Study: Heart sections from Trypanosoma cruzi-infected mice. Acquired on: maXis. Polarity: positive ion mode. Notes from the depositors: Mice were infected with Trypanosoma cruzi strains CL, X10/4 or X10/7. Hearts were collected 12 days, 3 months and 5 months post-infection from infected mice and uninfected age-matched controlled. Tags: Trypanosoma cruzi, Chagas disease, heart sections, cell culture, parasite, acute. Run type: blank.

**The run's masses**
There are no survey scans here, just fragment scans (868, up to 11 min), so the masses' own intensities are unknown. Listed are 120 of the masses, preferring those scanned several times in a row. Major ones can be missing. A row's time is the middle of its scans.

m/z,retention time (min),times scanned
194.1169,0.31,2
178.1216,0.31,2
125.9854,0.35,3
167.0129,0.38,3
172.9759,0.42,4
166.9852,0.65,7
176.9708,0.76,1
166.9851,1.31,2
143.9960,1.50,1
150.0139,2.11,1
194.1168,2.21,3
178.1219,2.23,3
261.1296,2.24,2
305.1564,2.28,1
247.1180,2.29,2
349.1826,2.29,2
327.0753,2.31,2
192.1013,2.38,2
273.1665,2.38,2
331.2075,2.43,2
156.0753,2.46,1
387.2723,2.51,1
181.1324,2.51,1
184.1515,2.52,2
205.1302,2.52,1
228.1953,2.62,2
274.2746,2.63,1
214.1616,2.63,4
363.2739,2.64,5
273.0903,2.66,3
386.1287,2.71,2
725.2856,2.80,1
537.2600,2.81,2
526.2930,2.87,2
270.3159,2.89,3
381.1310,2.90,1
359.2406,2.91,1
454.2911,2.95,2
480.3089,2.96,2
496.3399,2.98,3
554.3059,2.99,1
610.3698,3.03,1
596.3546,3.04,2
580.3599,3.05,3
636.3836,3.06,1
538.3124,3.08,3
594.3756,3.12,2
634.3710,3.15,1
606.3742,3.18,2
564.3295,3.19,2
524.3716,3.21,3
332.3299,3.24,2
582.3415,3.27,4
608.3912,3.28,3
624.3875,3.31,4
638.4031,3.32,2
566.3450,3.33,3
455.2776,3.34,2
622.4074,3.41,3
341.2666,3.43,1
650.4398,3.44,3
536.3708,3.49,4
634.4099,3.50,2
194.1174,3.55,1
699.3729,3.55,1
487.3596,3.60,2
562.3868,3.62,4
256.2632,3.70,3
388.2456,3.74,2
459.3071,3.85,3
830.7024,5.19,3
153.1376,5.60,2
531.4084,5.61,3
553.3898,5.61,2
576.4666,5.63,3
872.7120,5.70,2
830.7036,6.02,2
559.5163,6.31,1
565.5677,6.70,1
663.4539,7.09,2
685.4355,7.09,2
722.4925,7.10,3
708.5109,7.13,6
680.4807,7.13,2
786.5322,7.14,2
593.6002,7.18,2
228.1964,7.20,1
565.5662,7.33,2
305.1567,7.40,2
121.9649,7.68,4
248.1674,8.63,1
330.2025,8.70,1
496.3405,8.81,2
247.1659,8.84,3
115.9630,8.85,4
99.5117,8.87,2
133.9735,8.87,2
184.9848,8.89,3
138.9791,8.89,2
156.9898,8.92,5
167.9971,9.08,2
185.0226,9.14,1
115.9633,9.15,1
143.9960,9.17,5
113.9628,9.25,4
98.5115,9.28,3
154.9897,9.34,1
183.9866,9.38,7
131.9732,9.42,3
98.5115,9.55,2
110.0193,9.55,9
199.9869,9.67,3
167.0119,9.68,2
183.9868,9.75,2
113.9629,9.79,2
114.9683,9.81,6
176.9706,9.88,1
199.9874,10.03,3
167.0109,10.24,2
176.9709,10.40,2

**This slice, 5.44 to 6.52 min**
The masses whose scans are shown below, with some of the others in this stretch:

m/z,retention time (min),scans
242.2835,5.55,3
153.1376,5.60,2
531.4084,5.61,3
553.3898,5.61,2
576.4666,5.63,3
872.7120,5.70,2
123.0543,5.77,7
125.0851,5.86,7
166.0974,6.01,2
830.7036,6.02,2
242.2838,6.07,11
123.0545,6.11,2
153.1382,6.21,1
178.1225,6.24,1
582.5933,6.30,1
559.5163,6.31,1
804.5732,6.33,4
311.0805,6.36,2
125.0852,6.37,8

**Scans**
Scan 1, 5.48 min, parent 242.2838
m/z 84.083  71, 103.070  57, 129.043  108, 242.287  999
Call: Ion formula probably C16H36N+. A better scan would help confirm this.

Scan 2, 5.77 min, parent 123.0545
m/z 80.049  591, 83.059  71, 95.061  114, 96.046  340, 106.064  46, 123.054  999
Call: Fragments: 95.061 C5H7N2+, 80.049 C5H6N+. C6H7N2O+; most likely C6H6N2O as [M+H]+. No structure assigned.
Candidates for C6H6N2O [M+H]+, with the chance of each: Nicotinamide, NC(=O)c1cccnc1, p=16% | Isonicotinamide, NC(=O)c1ccncc1, p=11% | something else, p=73%

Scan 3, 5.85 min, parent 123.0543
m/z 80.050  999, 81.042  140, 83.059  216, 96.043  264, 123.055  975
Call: Neutral losses: HCN to 96.043. Fragment formulas: 96.043 C5H6NO+, 80.050 C5H6N+. Likely Nicotinamide, NC(=O)c1cccnc1 (C6H6N2O, [M+H]+). Class: Pyridines and derivatives.
Candidates for C6H6N2O [M+H]+, with the chance of each: Nicotinamide, NC(=O)c1cccnc1, p=89% | Isonicotinamide, NC(=O)c1ccncc1, p=6% | something else, p=5%

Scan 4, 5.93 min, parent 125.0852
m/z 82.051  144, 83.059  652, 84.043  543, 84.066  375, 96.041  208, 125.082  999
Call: C5H9N4+; most likely C5H8N4 as [M+H]+. No structure assigned.

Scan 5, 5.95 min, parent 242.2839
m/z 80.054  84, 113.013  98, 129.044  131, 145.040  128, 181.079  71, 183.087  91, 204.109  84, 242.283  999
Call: Ion formula probably C16H36N+.

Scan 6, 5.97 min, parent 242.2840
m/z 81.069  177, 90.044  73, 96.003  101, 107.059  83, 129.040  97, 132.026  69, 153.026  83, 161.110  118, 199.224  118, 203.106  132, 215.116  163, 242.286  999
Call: Ion formula probably C16H36N+.

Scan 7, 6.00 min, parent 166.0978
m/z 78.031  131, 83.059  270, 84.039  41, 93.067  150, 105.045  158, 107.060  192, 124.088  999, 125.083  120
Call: Neutral losses: C2H2O to 124.088. Ion formula probably C8H12N3O+. A better scan would help confirm this.

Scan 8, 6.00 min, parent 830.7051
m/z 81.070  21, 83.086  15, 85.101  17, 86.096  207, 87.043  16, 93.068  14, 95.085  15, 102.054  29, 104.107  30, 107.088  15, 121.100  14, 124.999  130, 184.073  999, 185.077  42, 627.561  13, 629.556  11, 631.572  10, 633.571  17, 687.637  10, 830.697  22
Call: Assigned product ions: 184.073 C5H15NO4P+, 124.999 C2H6O4P+, 86.096 C5H12N+. Level 3: PC O-40:1 | C48H96NO7P | [M+H]+. Sum composition; the individual chains are not resolved.

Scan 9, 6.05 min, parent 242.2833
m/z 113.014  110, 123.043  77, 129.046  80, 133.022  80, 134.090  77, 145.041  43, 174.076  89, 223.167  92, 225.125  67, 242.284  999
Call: Ion formula probably C16H36N+. A better scan would help confirm this.

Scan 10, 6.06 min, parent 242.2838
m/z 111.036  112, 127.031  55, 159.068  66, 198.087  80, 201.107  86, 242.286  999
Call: Ion formula probably C16H36N+.

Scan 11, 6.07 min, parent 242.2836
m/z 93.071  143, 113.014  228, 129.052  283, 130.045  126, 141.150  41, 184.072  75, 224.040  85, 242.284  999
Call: Ion formula probably C16H36N+. A better scan would help confirm this.

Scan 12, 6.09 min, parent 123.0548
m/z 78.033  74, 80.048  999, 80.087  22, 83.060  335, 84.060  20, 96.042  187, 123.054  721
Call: Ion formula C6H7N2O+; adduct and structure open. A better scan would help confirm this.

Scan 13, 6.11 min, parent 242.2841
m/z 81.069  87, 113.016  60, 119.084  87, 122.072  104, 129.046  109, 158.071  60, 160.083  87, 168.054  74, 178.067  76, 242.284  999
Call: Ion formula probably C16H36N+.

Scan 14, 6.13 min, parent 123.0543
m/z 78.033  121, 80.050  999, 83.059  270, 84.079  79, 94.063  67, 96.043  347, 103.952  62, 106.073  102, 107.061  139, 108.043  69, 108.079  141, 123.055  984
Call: Neutral losses: HCN to 96.043, CH3NO to 78.033. Fragment formulas: 96.043 C5H6NO+, 80.050 C5H6N+. Likely Nicotinamide, NC(=O)c1cccnc1 (C6H6N2O, [M+H]+). Class: Pyridines and derivatives.
Candidates for C6H6N2O [M+H]+, with the chance of each: Nicotinamide, NC(=O)c1cccnc1, p=83% | something else, p=17%

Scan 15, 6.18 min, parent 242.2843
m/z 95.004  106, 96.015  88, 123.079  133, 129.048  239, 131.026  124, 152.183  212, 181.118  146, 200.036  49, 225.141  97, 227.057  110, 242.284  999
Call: Ion formula probably C16H36N+.

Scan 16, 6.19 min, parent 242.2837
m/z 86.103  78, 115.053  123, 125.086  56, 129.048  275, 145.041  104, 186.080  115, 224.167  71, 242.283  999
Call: Ion formula C16H36N+; adduct and structure open. A better scan would help confirm this.

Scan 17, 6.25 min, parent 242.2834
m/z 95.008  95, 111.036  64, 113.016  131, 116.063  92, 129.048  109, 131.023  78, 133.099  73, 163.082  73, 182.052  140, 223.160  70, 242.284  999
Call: Ion formula probably C16H36N+. A better scan would help confirm this.

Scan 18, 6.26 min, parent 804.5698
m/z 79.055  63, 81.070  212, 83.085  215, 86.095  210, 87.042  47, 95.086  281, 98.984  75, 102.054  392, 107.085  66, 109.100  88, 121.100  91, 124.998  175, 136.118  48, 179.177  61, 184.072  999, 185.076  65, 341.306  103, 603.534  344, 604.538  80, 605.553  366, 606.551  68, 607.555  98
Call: Fragments: 605.553 C39H73O4+, 603.534 C39H71O4+, 184.072 C5H15NO4P+, 102.054 C4H8NO2+, 95.086 C7H11+, 83.085 C6H11+. Ion formula probably C43H83NO10P+.
Candidates for C43H82NO10P [M+H]+, with the chance of each: CCCCCCCCC=CCCCCCCCC(=O)OC(COC(=O)CCCCCCCCCCCCCCCCC)COP(=O)(O)OCCNCC(=O)O, p=15% | something else, p=85%

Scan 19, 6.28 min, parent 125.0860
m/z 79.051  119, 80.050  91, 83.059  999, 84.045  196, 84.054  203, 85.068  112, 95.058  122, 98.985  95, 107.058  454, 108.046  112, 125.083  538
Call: Low-mass fragments fit 80.050 C5H6N+. No formula scored well. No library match.

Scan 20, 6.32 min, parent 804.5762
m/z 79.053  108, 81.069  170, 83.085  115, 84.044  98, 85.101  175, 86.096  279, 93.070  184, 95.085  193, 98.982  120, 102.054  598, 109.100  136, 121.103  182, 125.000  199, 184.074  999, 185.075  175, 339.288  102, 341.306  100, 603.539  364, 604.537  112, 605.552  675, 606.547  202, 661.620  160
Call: Fragments: 605.552 C39H73O4+, 184.074 C5H15NO4P+, 102.054 C4H8NO2+. Ion formula probably C43H83NO10P+.
Candidates for C43H82NO10P [M+H]+, with the chance of each: CCCCCCCCC=CCCCCCCCC(=O)OC(COC(=O)CCCCCCCCCCCCCCCCC)COP(=O)(O)OCCNCC(=O)O, p=15% | something else, p=85%

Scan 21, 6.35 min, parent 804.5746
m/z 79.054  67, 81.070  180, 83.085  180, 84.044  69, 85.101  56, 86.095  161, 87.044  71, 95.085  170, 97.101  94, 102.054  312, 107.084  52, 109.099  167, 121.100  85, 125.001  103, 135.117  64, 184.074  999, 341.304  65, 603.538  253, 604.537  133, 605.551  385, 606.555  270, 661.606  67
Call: Fragments: 605.551 C39H73O4+, 603.538 C39H71O4+, 102.054 C4H8NO2+. Ion formula probably C43H83NO10P+.
Candidates for C43H82NO10P [M+H]+, with the chance of each: CCCCCCCCC=CCCCCCCCC(=O)OC(COC(=O)CCCCCCCCCCCCCCCCC)COP(=O)(O)OCCNCC(=O)O, p=15% | something else, p=85%

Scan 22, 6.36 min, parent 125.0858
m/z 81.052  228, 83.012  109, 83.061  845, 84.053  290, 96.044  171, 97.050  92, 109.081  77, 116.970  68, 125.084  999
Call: No formula scored well. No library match.

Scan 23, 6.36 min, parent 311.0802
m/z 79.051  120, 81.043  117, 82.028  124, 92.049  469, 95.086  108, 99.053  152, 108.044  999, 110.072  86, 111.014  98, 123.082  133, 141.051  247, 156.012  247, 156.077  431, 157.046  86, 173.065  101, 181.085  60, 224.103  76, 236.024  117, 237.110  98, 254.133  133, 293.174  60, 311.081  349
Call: Assigned ions: 156.077 C6H10N3O2+, 156.012 C6H6NO2S+, 108.044 C6H6NO+, 92.049 C6H6N+, 82.028 C4H4NO+, 81.043 C4H5N2+. Likely Sulfadimethoxine, COc1cc(NS(=O)(=O)c2ccc(N)cc2)nc(OC)n1 (C12H14N4O4S, [M+H]+). Class: Benzene and substituted derivatives.
Candidates for C12H14N4O4S [M+H]+, with the chance of each: Sulfadimethoxine, COc1cc(NS(=O)(=O)c2ccc(N)cc2)nc(OC)n1, p=84% | something else, p=16%

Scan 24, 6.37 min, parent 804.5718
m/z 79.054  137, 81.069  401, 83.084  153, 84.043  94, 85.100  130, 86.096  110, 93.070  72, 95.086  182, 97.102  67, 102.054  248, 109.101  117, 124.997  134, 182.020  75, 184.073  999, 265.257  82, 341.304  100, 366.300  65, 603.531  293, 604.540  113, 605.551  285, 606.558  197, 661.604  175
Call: Low-mass fragments fit 109.101 C8H13+, 102.054 C4H8NO2+, 86.096 C5H12N+, 85.100 C6H13+, 83.084 C6H11+. No formula scored well. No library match.

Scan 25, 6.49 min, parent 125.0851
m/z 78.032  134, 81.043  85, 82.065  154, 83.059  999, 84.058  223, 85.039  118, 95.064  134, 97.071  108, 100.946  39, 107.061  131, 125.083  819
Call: Low-mass fragments fit 82.065 C5H8N+. No formula scored well. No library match.

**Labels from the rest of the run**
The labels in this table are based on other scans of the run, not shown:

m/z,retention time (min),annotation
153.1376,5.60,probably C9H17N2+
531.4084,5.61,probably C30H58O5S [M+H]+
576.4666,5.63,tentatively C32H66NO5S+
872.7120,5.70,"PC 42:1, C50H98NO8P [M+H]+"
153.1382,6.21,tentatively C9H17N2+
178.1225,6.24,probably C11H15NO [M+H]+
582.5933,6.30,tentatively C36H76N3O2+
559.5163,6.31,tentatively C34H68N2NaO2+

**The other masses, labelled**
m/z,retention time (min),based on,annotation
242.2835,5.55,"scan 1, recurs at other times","tentatively C16H36N+ (perhaps background, or a peak's tail)"
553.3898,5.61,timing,probably [M+Na]+ of the molecule that gives 531.4084 (C30H58O5S)
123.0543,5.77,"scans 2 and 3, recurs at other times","likely Nicotinamide, C6H6N2O [M+H]+ (perhaps background, or a peak's tail)"
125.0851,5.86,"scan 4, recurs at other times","probably C5H8N4 [M+H]+ (perhaps background, or a peak's tail)"
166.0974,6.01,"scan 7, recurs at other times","tentatively C8H12N3O+ (perhaps background, or a peak's tail)"
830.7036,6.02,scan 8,"PC O-40:1, C48H96NO7P [M+H]+"
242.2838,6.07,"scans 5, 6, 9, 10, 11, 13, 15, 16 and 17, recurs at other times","tentatively C16H36N+ (perhaps background, or a peak's tail)"
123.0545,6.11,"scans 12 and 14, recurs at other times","likely Nicotinamide, C6H6N2O [M+H]+ (perhaps background, or a peak's tail)"
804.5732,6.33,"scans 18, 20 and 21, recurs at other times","tentatively C43H83NO10P+ (perhaps background, or a peak's tail)"
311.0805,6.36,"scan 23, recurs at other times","likely Sulfadimethoxine, C12H14N4O4S [M+H]+, often an added standard (perhaps background, or a peak's tail)"
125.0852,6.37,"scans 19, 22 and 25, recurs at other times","unassigned (perhaps background, or a peak's tail)"

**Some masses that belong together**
- At 5.61 min, 2 masses probably come from one molecule, C30H58O5S: 531.4084 [M+H]+ and 553.3898 [M+Na]+.